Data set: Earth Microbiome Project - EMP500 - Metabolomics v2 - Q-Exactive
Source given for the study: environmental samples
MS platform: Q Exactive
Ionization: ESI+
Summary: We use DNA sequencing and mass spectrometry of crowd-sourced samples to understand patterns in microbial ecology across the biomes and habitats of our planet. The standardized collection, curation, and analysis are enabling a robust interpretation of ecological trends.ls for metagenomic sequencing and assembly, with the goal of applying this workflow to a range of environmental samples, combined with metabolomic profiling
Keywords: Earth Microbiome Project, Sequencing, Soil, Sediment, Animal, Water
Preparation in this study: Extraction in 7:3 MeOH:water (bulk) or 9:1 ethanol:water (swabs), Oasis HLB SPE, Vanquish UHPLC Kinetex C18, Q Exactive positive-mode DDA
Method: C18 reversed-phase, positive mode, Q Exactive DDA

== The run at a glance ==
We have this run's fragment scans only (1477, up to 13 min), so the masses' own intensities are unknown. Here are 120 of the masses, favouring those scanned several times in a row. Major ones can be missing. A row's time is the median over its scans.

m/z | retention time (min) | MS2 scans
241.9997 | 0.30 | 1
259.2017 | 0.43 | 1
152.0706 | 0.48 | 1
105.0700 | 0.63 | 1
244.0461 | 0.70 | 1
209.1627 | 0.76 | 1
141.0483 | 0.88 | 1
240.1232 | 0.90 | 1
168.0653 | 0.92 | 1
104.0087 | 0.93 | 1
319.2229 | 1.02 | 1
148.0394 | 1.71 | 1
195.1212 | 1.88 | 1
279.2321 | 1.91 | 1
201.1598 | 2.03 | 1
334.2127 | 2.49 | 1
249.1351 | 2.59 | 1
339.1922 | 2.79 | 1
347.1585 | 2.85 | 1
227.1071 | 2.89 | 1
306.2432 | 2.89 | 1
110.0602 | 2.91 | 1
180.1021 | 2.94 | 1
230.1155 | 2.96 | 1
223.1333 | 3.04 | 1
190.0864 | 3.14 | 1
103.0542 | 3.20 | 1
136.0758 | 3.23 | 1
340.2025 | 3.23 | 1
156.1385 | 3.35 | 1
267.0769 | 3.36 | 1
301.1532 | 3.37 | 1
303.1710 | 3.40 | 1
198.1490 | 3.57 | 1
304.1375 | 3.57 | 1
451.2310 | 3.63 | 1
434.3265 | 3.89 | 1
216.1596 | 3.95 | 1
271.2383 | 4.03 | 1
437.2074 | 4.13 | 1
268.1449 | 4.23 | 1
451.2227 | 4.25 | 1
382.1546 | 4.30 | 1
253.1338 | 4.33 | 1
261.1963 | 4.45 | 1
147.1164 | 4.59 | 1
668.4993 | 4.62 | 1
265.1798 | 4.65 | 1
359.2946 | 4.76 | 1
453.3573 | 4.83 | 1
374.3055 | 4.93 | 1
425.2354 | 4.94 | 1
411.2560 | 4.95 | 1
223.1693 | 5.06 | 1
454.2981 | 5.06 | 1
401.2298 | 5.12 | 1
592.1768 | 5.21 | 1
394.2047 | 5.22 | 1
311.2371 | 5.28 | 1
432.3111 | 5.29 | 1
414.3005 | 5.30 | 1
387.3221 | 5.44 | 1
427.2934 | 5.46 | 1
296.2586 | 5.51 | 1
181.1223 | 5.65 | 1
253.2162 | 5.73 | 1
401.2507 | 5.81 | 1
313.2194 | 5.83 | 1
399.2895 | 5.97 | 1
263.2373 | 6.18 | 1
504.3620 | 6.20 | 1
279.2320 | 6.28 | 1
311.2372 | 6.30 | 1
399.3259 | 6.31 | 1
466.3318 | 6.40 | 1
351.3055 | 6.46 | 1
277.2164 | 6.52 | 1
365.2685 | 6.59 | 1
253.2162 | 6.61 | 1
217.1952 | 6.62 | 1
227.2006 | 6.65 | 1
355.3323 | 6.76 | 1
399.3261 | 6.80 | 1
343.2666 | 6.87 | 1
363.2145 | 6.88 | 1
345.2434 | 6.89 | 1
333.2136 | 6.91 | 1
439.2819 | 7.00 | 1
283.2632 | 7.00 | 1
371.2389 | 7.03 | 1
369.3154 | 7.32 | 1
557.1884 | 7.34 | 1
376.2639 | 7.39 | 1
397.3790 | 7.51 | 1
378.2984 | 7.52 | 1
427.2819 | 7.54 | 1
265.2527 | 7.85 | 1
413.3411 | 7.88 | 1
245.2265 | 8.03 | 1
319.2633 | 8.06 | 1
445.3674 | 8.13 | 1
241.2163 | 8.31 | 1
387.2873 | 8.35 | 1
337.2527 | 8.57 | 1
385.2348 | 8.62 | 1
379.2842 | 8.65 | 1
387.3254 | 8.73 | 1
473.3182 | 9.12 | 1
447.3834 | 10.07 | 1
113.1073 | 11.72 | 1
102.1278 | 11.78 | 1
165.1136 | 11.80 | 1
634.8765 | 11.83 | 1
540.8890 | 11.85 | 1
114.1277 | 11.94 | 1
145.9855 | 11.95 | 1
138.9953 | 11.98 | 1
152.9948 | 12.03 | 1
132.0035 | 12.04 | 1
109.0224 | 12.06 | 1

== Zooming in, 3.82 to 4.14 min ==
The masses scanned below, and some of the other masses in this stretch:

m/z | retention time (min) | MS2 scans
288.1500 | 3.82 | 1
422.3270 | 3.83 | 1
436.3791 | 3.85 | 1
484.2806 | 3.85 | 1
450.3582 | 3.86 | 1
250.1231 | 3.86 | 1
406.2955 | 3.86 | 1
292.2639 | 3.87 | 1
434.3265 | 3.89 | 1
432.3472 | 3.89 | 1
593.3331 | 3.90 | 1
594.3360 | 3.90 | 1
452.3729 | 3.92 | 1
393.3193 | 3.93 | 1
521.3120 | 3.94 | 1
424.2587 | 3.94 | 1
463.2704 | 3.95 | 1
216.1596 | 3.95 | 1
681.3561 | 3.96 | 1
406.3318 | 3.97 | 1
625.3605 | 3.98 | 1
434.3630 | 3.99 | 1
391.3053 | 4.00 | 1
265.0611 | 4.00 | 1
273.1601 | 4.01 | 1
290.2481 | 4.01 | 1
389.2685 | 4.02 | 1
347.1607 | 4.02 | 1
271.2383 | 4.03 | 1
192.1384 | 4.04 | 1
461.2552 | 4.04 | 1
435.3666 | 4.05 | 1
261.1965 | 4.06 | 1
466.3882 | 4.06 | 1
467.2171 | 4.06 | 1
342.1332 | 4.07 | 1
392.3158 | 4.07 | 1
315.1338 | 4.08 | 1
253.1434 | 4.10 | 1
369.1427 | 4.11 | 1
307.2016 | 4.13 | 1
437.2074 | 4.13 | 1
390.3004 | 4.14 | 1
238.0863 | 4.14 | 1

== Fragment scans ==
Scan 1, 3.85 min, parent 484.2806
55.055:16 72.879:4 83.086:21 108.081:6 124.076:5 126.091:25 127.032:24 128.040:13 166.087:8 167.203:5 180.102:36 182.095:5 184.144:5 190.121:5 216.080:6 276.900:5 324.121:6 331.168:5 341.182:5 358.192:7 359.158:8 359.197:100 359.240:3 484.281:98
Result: By mass alone: 166.087 C9H12NO2+, 126.091 C7H12NO+, 124.076 C7H10NO+, 108.081 C7H10N+, 83.086 C6H11+, 55.055 C4H7+.

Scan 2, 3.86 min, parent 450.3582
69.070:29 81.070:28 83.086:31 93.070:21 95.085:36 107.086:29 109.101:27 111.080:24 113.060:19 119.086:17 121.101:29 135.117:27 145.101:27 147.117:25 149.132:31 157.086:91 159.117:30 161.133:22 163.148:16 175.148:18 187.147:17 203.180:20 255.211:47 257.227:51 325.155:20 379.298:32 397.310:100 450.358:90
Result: Tentative composition C27H48NO4+. (p = 0.88). Likely class: Steroids and steroid derivatives.
Peak formulas, by exact mass: 69.070 C5H9+; 81.070 C6H9+; 83.086 C6H11+; 93.070 C7H9+; 95.085 C7H11+; 107.086 C8H11+; 109.101 C8H13+; 111.080 C7H11O+; 113.060 C6H9O2+; 119.086 C9H11+; 145.101 C11H13+; 149.132 C11H17+; 157.086 C8H13O3+; 159.117 C12H15+; 161.133 C12H17+; 163.148 C12H19+; 175.148 C13H19+; 187.147 C14H19+; 203.180 C15H23+; 257.227 C19H29+; 397.310 C27H41O2+ loss of 2 H2O + NH3; 450.358 C27H48NO4+ precursor

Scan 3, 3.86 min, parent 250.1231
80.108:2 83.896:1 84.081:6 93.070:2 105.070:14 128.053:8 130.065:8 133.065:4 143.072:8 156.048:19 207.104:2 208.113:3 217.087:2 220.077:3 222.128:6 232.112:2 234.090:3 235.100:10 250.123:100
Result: Precursor loses H2O to 232.112, CO to 222.128, C2H2O to 208.113. By mass alone: 130.065 C9H8N+, 105.070 C8H9+, 84.081 C5H10N+.

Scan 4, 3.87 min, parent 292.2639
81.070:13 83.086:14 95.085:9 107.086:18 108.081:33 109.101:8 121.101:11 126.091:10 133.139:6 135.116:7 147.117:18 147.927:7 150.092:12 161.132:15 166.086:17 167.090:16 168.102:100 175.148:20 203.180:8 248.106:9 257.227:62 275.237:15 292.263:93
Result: C19H34NO+; most likely C19H33NO as [M+H]+. No structure assigned. (p = 0.75).
Peak formulas, by exact mass: 81.070 C6H9+; 83.086 C6H11+; 95.085 C7H11+; 107.086 C8H11+; 108.081 C7H10N+; 109.101 C8H13+; 126.091 C7H12NO+; 150.092 C9H12NO+; 161.132 C12H17+; 175.148 C13H19+; 203.180 C15H23+ loss of C4H11NO; 257.227 C19H29+ loss of H2O + NH3; 275.237 C19H31O+ loss of NH3; 292.263 C19H34NO+ precursor
Structure candidates for C19H33NO [M+H]+, most likely first: CC12CCC3C(CCC4CC(N)CCC43C)C1CCC2O, p=0.11; CC12CCC3C(CCC4CC(O)CCC43C)C1CCC2N, p=0.07; CC12CC(O)C3C(CCC4CCCCC43C)C1CCC2N, p=0.04; none of these, p=0.78

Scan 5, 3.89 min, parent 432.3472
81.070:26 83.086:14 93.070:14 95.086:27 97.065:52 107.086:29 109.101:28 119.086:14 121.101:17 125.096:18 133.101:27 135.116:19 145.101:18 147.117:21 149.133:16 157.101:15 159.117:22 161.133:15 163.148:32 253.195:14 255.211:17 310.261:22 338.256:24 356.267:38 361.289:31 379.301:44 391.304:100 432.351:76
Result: By mass alone: 163.148 C12H19+, 161.133 C12H17+, 159.117 C12H15+, 157.101 C12H13+, 149.133 C11H17+, 145.101 C11H13+, 125.096 C8H13O+, 119.086 C9H11+, 109.101 C8H13+, 107.086 C8H11+, 97.065 C6H9O+, 95.086 C7H11+, 93.070 C7H9+, 83.086 C6H11+, 81.070 C6H9+.

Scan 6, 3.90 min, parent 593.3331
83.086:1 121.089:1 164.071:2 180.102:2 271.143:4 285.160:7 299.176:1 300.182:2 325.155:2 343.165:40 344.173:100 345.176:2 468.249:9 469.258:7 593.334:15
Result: C33H45N4O6+; most likely C33H44N4O6 as [M+H]+. No structure assigned. (p = 0.74). Likely class: Tetrapyrroles and derivatives.
Peak formulas, by exact mass: 285.160 C17H21N2O2+; 343.165 C19H23N2O4+; 344.173 C19H24N2O4+•; 468.249 C26H34N3O5+; 469.258 C28H37O6+; 593.334 C33H45N4O6+ precursor
Structure candidates for C33H44N4O6 [M+H]+, most likely first: CCC1=C(C)C(Cc2[nH]c(C=C3N=C(CC4NC(=O)C(C)C4CC)C(C)=C3CCC(=O)O)c(CCC(=O)O)c2C)NC1=O (in silico), p=0.16; none of these, p=0.84

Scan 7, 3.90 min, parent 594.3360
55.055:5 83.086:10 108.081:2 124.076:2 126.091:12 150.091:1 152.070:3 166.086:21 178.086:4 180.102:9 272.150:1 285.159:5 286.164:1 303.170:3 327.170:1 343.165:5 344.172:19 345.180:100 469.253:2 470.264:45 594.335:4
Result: Tentative composition C33H45N4O6+. (p = 0.82) Likely class: Tetrapyrroles and derivatives. What was isolated is the M+1 isotope of that ion.

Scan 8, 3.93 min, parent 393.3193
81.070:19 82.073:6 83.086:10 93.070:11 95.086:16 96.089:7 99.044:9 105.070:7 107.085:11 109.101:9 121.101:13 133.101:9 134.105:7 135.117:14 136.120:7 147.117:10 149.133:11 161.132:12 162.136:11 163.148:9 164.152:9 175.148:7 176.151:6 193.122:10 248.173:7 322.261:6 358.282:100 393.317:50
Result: Precursor loses H2O + NH3 to 358.282. By mass alone: 163.148 C12H19+, 161.132 C12H17+, 149.133 C11H17+, 109.101 C8H13+, 107.085 C8H11+, 105.070 C8H9+, 99.044 C5H7O2+, 95.086 C7H11+, 93.070 C7H9+, 83.086 C6H11+, 81.070 C6H9+.

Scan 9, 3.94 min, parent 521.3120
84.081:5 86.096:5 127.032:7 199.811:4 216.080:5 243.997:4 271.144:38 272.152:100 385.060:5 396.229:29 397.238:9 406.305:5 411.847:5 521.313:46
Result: Tentative composition C29H45O8+. This scan alone may not settle the call. Some main peaks are unassigned, so the spectrum may be mixed.

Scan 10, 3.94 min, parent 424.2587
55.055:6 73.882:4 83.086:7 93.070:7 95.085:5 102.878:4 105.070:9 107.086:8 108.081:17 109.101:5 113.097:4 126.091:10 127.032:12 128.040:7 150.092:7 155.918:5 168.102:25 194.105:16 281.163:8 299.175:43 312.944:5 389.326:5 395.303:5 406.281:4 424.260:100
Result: Tentative composition C25H34N3O3+. (p = 0.86).
Peak formulas, by exact mass: 55.055 C4H7+; 83.086 C6H11+; 93.070 C7H9+; 95.085 C7H11+; 105.070 C8H9+; 107.086 C8H11+; 108.081 C7H10N+; 109.101 C8H13+; 113.097 C7H13O+; 126.091 C7H12NO+; 150.092 C9H12NO+; 168.102 C9H14NO2+; 194.105 C10H14N2O2+•; 299.175 C18H23N2O2+; 424.260 C25H34N3O3+ precursor

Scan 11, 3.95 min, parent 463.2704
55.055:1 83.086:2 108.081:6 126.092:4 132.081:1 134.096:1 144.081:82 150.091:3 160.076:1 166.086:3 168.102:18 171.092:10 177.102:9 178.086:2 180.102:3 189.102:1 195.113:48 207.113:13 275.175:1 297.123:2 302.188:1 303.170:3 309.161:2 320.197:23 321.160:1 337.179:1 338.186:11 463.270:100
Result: Formula candidates: C27H35N4O3+ 0.67. Top candidate: [M+H]+ of C27H34N4O3. Assuming C27H35N4O3+: fragment formulas: 338.186 C20H24N3O2+, 320.197 C17H26N3O3+, 207.113 C11H15N2O2+, 195.113 C10H15N2O2+, 177.102 C10H13N2O+, 171.092 C11H11N2+, 168.102 C9H14NO2+, 144.081 C10H10N+, 126.092 C7H12NO+, 108.081 C7H10N+.

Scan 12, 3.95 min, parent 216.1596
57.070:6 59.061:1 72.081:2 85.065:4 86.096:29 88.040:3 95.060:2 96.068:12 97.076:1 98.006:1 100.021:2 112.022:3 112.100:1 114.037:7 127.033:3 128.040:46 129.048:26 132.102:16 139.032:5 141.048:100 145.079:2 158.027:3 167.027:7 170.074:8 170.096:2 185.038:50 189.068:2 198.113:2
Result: Ion formula C11H22NO3+; adduct and structure open. This scan alone may not settle the call. Some main peaks are unassigned, so the spectrum may be mixed.

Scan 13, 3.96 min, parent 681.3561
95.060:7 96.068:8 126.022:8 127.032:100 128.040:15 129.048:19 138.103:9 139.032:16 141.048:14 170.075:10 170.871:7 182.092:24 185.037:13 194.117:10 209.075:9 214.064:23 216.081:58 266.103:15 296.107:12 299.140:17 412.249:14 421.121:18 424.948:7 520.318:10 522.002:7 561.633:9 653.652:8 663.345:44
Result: Precursor loses H2O to 663.345. By mass alone: 138.103 C7H12N3+, 95.060 C5H7N2+.

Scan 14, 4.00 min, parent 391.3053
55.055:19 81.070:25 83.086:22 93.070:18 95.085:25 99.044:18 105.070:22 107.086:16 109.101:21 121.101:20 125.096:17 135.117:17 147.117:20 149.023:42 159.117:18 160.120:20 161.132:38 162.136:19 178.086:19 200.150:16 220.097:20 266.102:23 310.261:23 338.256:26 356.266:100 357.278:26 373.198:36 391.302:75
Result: By mass alone: 161.132 C12H17+, 159.117 C12H15+, 125.096 C8H13O+, 109.101 C8H13+, 107.086 C8H11+, 105.070 C8H9+, 99.044 C5H7O2+, 95.085 C7H11+, 93.070 C7H9+, 83.086 C6H11+, 81.070 C6H9+, 55.055 C4H7+.

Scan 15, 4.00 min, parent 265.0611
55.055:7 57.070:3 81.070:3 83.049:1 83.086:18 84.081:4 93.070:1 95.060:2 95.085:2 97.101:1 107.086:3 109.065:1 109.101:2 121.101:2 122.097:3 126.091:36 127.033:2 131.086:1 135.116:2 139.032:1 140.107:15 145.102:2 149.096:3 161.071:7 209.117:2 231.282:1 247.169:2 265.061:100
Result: Tentative composition C15H9N2O3+. This ion alone may not settle the call.

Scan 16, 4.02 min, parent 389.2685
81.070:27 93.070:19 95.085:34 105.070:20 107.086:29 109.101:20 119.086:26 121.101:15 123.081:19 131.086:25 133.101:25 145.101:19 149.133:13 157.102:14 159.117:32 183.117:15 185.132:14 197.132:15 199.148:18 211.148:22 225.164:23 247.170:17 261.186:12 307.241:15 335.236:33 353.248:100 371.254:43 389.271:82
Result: C24H37O4+; most likely C24H40O6 as [M+H-2H2O]+. No structure assigned. (p = 0.81). Likely class: Steroids and steroid derivatives.
Peak formulas, by exact mass: 81.070 C6H9+; 93.070 C7H9+; 95.085 C7H11+; 105.070 C8H9+; 107.086 C8H11+; 109.101 C8H13+; 119.086 C9H11+; 123.081 C8H11O+; 131.086 C10H11+; 145.101 C11H13+; 149.133 C11H17+; 157.102 C12H13+; 159.117 C12H15+; 183.117 C14H15+; 185.132 C14H17+; 197.132 C15H17+; 199.148 C15H19+; 211.148 C16H19+; 225.164 C17H21+; 247.170 C16H23O2+; 261.186 C17H25O2+; 335.236 C24H31O+ loss of 3 H2O; 353.248 C24H33O2+ loss of 2 H2O; 389.271 C24H37O4+ precursor
Structure candidates, most likely first: 3beta,7alpha,12alpha-Trihydroxychol-5-en-24-oic Acid, CC(CCC(=O)O)C1CCC2C3C(O)C=C4CC(O)CCC4(C)C3CC(O)C12C as [M+H-H2O]+, p=0.11; CC(CCC(=O)O)C1CCC2C3C(O)C(O)C4CC(O)CCC4(C)C3CC(O)C12C as [M+H-2H2O]+, p=0.05; CC(CCC(=O)O)C1CCC2C3C(=O)C(O)C4CC(O)CCC4(C)C3CCC12C as [M+H-H2O]+, p=0.04; none of these, p=0.80

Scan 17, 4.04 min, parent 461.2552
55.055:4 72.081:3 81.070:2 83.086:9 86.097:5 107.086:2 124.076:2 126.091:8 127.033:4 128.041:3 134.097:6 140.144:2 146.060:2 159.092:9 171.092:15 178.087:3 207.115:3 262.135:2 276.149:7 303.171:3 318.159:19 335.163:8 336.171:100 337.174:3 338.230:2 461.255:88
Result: C27H33N4O3+; most likely C27H32N4O3 as [M+H]+. No structure assigned. (p = 0.78).
Peak formulas, by exact mass: 55.055 C4H7+; 83.086 C6H11+; 86.097 C5H12N+; 126.091 C7H12NO+; 134.097 C9H12N+; 159.092 C10H11N2+; 171.092 C11H11N2+; 276.149 C18H18N3+; 318.159 C20H20N3O+; 336.171 C20H22N3O2+; 461.255 C27H33N4O3+ precursor

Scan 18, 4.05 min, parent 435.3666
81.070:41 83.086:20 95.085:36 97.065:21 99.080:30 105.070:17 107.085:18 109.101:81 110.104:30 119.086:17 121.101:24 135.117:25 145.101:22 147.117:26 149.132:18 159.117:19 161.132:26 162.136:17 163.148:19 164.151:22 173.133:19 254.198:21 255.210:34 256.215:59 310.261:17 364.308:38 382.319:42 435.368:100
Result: C27H48NO3+; most likely C27H44O3 as [M+NH4]+. No structure assigned. What was isolated is the M+1 isotope of that ion. (p = 0.87)

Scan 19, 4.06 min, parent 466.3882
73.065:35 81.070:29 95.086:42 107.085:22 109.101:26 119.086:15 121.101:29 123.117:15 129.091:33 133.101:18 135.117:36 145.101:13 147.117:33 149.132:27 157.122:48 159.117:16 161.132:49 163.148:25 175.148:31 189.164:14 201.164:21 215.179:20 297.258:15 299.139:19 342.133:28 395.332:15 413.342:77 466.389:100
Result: C28H52NO4+; most likely C28H48O4 as [M+NH4]+. No structure assigned. (p = 0.84). Likely class: Steroids and steroid derivatives.
Peak formulas, by exact mass: 73.065 C4H9O+; 81.070 C6H9+; 95.086 C7H11+; 107.085 C8H11+; 109.101 C8H13+; 119.086 C9H11+; 123.117 C9H15+; 129.091 C7H13O2+; 145.101 C11H13+; 149.132 C11H17+; 157.122 C9H17O2+; 159.117 C12H15+; 161.132 C12H17+; 163.148 C12H19+; 175.148 C13H19+; 189.164 C14H21+; 201.164 C15H21+; 215.179 C16H23+; 395.332 C28H43O+; 413.342 C28H45O2+ loss of 2 H2O + NH3; 466.389 C28H52NO4+ precursor
Structure candidates for C28H48O4 [M+NH4]+, most likely first: CC(CCCCCCC(=O)O)C1CCC2C3CCC4CC(O)CCC4(C)C3CC(O)C12C, p=0.10; none of these, p=0.90

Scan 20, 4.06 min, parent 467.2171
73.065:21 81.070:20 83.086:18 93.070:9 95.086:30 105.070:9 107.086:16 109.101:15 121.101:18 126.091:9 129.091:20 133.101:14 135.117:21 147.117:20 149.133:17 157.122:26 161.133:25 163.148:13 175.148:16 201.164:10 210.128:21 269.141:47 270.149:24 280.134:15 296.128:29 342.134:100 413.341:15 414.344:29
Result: Formula candidates: C26H31N2O6+ 0.11. By mass alone: 163.148 C12H19+, 161.133 C12H17+, 157.122 C9H17O2+, 149.133 C11H17+, 129.091 C7H13O2+, 126.091 C7H12NO+, 109.101 C8H13+, 107.086 C8H11+, 105.070 C8H9+, 95.086 C7H11+, 93.070 C7H9+, 83.086 C6H11+, 81.070 C6H9+, 73.065 C4H9O+.

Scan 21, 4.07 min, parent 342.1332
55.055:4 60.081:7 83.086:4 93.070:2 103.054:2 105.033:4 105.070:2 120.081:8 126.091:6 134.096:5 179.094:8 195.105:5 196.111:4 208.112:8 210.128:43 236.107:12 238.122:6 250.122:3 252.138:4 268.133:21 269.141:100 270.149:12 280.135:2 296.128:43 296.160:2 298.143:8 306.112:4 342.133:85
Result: Formula candidates: C19H20NO5+ 0.89. Top candidate: [M+H]+ of C19H19NO5. Assuming C19H20NO5+: assigned product ions: 296.128 C18H18NO3+, 270.149 C17H20NO2+, 268.133 C17H18NO2+, 238.122 C16H16NO+, 236.107 C16H14NO+, 210.128 C15H16N+, 208.112 C15H14N+, 196.111 C14H14N+, 134.096 C9H12N+, 126.091 C7H12NO+, 120.081 C8H10N+, 60.081 C3H10N+. Precursor loses CH2O2 to 296.128, C2H2O3 to 268.133.

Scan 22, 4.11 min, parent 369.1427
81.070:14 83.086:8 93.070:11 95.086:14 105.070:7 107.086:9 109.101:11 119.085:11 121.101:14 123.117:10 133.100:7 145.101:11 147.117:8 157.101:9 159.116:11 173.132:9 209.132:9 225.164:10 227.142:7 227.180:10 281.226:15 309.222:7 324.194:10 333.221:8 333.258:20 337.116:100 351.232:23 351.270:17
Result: Tentative composition C19H30BrO2+. (p = 0.55).
Peak formulas, by exact mass: 81.070 C6H9+; 83.086 C6H11+; 93.070 C7H9+; 95.086 C7H11+; 105.070 C8H9+; 107.086 C8H11+; 109.101 C8H13+; 119.085 C9H11+; 123.117 C9H15+; 145.101 C11H13+; 157.101 C12H13+; 159.116 C12H15+; 173.132 C13H17+; 225.164 C17H21+; 227.180 C17H23+; 337.116 C18H26BrO+ loss of CH4O
Structure candidates for C19H29BrO2 [M+H]+, most likely first: methyl (5E,17E)-18-bromooctadeca-5,17-dien-15-ynoate, COC(=O)CCCC=CCCCCCCCCC#CC=CBr, p=0.21; 16alpha-Bromoepiandrosterone, CC12CCC3C(CCC4CC(O)CCC43C)C1CC(Br)C2=O, p=0.12; methyl 18-bromooctadeca-9,17-dien-7-ynoate, COC(=O)CCCCCC#CC=CCCCCCCC=CBr, p=0.04; methyl 18-bromooctadeca-5,17-dien-7-ynoate, COC(=O)CCCC=CC#CCCCCCCCCC=CBr, p=0.03; none of these, p=0.60

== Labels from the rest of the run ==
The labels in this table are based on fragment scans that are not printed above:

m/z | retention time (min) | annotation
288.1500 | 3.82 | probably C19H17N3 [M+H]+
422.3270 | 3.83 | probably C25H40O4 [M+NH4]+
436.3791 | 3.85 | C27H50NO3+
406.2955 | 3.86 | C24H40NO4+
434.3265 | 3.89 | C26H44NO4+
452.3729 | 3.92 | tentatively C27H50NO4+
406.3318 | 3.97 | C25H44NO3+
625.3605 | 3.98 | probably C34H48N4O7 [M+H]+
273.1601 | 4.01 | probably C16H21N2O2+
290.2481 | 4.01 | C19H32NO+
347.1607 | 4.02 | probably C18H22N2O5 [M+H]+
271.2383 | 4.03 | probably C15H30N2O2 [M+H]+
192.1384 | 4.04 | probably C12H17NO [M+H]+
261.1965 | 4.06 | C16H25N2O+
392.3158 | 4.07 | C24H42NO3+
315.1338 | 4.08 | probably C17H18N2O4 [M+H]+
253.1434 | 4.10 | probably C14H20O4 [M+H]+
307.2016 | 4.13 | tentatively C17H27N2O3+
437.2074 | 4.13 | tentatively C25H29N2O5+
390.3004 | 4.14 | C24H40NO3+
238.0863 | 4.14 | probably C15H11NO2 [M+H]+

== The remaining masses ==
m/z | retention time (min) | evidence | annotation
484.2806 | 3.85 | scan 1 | unassigned
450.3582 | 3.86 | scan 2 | tentatively C27H48NO4+
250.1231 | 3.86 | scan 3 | unassigned
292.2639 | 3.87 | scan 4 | probably C19H33NO [M+H]+
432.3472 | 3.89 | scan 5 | unassigned
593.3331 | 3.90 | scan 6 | probably C33H44N4O6 [M+H]+
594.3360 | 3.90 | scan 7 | perhaps an isotope peak of C33H45N4O6+
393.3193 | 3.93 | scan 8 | unassigned
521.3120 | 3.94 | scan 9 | tentatively C29H45O8+ (the spectrum may be mixed)
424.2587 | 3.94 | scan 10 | tentatively C25H34N3O3+
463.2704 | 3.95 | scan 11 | unassigned
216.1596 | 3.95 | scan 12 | probably C11H22NO3+ (the spectrum may be mixed)
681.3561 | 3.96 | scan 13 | unassigned
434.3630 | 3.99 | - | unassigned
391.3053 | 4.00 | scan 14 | unassigned
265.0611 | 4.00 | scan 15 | tentatively C15H9N2O3+
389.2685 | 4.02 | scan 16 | probably C24H40O6 [M+H-2H2O]+
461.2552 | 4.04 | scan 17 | probably C27H32N4O3 [M+H]+
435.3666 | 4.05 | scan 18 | perhaps an isotope peak of C27H48NO3+
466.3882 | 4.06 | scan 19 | probably C28H48O4 [M+NH4]+
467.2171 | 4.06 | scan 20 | unassigned
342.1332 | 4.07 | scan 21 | unassigned
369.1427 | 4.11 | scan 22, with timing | tentatively C19H30BrO2+, though it may just be [M+Na]+ of the molecule that gives 347.1607 (C18H22N2O5)